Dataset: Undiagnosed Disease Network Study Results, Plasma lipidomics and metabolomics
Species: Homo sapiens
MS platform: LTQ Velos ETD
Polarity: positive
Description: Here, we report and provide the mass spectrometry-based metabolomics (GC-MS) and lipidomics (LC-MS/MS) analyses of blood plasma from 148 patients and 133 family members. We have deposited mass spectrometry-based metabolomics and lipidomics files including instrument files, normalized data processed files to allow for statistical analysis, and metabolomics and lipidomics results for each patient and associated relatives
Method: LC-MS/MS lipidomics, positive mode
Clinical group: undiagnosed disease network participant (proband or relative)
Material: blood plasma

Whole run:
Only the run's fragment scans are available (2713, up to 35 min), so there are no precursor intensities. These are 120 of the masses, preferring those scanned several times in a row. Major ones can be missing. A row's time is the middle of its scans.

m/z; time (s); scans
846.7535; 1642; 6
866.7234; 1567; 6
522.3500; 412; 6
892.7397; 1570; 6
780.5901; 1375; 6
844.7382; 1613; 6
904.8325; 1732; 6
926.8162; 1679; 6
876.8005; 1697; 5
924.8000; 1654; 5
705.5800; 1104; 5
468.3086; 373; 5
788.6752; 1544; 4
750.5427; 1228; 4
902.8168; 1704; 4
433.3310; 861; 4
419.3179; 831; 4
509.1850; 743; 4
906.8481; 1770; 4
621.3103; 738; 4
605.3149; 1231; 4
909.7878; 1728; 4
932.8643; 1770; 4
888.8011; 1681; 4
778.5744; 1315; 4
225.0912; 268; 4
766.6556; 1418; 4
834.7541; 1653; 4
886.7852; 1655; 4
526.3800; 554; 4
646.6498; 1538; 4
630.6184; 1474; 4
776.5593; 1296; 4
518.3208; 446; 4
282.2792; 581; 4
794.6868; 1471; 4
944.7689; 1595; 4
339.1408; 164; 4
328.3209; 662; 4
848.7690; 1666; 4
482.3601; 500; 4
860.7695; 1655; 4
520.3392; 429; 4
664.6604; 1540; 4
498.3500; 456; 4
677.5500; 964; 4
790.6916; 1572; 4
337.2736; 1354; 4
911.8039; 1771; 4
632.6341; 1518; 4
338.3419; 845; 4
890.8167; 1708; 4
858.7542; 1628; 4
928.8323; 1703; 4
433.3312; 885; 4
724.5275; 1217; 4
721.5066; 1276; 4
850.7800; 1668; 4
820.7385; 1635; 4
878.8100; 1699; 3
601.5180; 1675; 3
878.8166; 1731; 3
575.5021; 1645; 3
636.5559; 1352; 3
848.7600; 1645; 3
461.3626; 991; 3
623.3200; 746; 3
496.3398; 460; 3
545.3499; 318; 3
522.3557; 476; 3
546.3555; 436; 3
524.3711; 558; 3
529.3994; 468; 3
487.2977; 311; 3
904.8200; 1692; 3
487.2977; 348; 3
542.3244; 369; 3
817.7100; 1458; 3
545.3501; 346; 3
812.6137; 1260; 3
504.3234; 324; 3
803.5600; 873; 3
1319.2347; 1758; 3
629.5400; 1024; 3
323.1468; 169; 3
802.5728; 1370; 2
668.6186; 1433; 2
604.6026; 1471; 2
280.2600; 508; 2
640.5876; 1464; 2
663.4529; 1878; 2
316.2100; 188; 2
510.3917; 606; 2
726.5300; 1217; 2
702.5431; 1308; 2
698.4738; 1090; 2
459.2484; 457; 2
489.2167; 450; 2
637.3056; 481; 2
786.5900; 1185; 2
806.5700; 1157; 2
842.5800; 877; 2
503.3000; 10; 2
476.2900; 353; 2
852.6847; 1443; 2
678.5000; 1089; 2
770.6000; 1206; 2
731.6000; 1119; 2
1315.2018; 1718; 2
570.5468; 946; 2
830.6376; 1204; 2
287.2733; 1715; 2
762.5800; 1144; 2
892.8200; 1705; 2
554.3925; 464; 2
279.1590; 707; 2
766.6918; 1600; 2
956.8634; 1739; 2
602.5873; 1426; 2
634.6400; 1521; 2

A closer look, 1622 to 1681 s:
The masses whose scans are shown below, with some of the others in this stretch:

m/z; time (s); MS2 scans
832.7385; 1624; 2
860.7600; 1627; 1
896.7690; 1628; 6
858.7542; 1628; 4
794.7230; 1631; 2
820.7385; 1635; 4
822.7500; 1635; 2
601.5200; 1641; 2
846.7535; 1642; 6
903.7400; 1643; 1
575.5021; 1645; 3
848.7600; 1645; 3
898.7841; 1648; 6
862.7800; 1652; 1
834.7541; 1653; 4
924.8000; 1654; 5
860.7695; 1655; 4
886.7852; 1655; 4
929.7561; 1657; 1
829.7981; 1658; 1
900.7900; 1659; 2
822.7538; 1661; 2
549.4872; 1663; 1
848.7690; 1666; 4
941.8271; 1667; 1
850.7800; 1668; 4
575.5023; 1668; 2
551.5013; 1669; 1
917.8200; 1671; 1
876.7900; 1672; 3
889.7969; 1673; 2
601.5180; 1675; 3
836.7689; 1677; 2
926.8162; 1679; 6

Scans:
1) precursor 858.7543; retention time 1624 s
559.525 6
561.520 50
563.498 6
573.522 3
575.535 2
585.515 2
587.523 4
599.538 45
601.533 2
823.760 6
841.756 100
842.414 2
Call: Tentative composition C54H100NO6+.

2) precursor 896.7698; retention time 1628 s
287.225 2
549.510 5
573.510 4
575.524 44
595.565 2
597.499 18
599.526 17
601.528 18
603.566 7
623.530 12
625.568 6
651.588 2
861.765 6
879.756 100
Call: Tentative composition C57H102NO6+.

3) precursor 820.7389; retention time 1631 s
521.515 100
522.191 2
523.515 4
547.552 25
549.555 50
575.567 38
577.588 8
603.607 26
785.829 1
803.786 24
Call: Tentative composition C51H98NO6+.

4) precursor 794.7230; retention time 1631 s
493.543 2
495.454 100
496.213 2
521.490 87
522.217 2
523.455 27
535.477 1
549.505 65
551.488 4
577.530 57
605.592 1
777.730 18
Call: Tentative composition C49H96NO6+.

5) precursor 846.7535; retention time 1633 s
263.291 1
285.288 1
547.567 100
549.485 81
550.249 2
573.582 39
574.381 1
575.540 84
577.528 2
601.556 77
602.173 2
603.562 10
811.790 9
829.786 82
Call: Tentative composition C53H100NO6+.
Assigned peaks:
601.556: C40H73O3+
575.540: C38H71O3+

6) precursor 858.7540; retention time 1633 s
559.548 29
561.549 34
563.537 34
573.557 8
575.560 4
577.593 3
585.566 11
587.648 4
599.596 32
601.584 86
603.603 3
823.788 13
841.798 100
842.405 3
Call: Tentative composition C54H100NO6+.

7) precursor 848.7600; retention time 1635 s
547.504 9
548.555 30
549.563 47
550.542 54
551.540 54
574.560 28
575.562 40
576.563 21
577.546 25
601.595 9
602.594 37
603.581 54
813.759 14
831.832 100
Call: The ion is C53H100NO6+. The selected precursor is its M+2 isotope peak.

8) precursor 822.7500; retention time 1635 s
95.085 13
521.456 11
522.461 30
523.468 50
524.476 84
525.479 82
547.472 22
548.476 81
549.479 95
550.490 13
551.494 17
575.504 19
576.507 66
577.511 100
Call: Tentative composition C51H100NO6+. This scan alone may not settle the call.

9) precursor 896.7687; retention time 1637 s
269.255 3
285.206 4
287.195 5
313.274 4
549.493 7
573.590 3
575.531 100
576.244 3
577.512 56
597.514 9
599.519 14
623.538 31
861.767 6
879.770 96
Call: Tentative composition C57H102NO6+.

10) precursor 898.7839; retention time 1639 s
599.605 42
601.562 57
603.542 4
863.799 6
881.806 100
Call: Tentative composition C57H104NO6+. This scan alone may not settle the call. Much of the strong signal is not assigned to this ion.

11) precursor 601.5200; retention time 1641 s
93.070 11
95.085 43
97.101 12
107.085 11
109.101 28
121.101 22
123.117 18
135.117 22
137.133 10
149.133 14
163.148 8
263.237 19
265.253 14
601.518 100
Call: Likely formula C39H70O5 ([M+H-H2O]+, ion C39H69O4+).
Assigned peaks:
601.518: C39H69O4+ (precursor)
265.253: C18H33O+
263.237: C18H31O+
163.148: C12H19+
149.133: C11H17+
137.133: C10H17+
135.117: C10H15+
123.117: C9H15+
121.101: C9H13+
109.101: C8H13+
107.085: C8H11+
97.101: C7H13+
95.085: C7H11+
93.070: C7H9+

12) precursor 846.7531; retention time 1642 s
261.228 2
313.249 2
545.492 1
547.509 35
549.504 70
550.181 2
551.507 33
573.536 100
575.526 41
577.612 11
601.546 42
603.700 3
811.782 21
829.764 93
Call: Tentative composition C53H100NO6+. This scan alone may not settle the call.

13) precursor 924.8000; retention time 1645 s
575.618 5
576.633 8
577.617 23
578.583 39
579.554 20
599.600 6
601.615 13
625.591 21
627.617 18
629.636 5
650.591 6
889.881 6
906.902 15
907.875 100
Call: The ion is C59H106NO6+. This scan alone may not settle the call.

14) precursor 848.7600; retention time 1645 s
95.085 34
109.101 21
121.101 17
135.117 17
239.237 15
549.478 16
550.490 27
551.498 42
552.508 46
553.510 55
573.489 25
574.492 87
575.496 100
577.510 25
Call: The ion is C53H100NO6+. The selected precursor is its M+2 isotope peak.

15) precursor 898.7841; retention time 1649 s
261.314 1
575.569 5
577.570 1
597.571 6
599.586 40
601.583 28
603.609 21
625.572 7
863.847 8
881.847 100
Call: Tentative composition C57H104NO6+. Much of the strong signal is not assigned to this ion.

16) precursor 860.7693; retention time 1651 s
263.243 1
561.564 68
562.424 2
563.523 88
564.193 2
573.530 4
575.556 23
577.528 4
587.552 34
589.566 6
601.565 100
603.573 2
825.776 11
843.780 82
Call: The ion is C54H102NO6+. This scan alone may not settle the call.

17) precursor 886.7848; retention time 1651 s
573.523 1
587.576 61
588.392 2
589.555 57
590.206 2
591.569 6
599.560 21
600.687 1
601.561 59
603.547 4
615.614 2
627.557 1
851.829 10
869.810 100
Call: The ion is C56H104NO6+. This scan alone may not settle the call.

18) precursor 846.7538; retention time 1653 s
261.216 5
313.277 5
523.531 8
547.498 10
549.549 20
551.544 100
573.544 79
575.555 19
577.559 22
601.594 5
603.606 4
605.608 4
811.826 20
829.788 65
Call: Tentative composition C53H100NO6+.
Assigned peaks:
603.606: C41H79O2+
601.594: C41H77O2+
573.544: C35H73O5+
551.544: C39H69N+•
547.498: C35H65NO3+•

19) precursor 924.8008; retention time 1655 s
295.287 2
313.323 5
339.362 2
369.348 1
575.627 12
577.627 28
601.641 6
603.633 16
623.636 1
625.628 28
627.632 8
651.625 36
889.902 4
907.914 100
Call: The ion is C59H106NO6+. This scan alone may not settle the call. Much of the strong signal is not assigned to this ion.

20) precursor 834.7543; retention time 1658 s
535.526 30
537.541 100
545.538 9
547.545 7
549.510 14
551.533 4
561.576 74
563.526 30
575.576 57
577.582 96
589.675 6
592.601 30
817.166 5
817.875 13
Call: Tentative composition C52H100NO6+. Class: Glycerolipids.
Assigned peaks:
592.601: C39H78NO2+
575.576: C39H75O2+
547.545: C37H71O2+

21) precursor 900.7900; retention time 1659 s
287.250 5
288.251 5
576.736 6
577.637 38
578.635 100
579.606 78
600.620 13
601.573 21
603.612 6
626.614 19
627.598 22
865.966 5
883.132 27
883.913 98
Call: Tentative composition C57H104NO6+. The selected precursor is its M+2 isotope peak.

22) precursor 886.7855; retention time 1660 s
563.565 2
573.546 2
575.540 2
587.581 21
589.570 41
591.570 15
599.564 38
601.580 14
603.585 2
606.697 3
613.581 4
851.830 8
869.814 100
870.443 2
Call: Tentative composition C56H104NO6+. Much of the strong signal is not assigned to this ion.

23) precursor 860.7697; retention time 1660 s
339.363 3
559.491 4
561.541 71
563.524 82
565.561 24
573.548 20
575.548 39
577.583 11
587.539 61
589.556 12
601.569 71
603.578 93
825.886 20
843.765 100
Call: Tentative composition C54H102NO6+.

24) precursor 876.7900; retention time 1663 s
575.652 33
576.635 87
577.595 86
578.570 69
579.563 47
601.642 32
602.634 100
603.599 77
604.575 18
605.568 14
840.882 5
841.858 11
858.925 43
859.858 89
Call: Tentative composition C55H104NO6+. The selected precursor is its M+2 isotope peak.

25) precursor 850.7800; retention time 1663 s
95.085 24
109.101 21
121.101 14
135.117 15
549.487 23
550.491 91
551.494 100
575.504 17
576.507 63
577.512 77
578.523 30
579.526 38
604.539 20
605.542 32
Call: Fragments with one fitting formula: 135.117 C10H15+, 121.101 C9H13+, 109.101 C8H13+, 95.085 C7H11+. No formula scored well. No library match.

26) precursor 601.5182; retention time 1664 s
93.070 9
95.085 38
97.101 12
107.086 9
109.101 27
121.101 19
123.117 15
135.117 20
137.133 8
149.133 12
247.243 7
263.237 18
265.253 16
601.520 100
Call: Tentative composition C39H69O4+.
Assigned peaks:
601.520: C39H69O4+ (precursor)
265.253: C18H33O+
263.237: C18H31O+
247.243: C18H31+
149.133: C11H17+
137.133: C10H17+
135.117: C10H15+
123.117: C9H15+
121.101: C9H13+
109.101: C8H13+
107.086: C8H11+
97.101: C7H13+
95.085: C7H11+
93.070: C7H9+

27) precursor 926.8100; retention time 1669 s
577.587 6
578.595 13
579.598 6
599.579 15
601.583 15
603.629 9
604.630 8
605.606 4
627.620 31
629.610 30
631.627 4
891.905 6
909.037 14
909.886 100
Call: The ion is C59H106NO6+. The selected precursor is its M+2 isotope peak.

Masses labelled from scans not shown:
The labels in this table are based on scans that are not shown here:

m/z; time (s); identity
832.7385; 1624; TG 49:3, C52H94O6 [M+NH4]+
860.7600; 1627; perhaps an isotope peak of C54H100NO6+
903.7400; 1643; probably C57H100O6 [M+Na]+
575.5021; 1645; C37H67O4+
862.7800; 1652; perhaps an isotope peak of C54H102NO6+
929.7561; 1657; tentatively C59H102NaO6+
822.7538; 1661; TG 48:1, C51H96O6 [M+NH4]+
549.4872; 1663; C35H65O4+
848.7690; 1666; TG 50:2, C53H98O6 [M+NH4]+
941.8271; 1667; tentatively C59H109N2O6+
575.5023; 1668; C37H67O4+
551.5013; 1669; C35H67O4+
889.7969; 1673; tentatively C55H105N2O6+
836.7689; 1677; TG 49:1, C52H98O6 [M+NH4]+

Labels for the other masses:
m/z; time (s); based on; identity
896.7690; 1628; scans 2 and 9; tentatively C57H102NO6+
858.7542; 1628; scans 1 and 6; tentatively C54H100NO6+
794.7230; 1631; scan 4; tentatively C49H96NO6+
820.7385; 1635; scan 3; tentatively C51H98NO6+
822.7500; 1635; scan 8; tentatively C51H100NO6+
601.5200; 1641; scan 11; probably C39H70O5 [M+H-H2O]+
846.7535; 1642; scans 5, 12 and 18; tentatively C53H100NO6+
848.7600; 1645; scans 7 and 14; perhaps an isotope peak of C53H100NO6+
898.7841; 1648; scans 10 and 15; tentatively C57H104NO6+ (the spectrum may be mixed)
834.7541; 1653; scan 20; tentatively C52H100NO6+
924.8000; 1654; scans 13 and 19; probably C59H106NO6+
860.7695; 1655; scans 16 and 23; probably C54H102NO6+
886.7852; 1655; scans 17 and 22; probably C56H104NO6+
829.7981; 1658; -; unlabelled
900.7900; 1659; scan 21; perhaps an isotope peak of C57H104NO6+
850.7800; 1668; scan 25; unlabelled
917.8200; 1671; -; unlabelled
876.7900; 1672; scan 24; perhaps an isotope peak of C55H104NO6+
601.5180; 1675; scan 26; tentatively C39H69O4+
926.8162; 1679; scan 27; perhaps an isotope peak of C59H106NO6+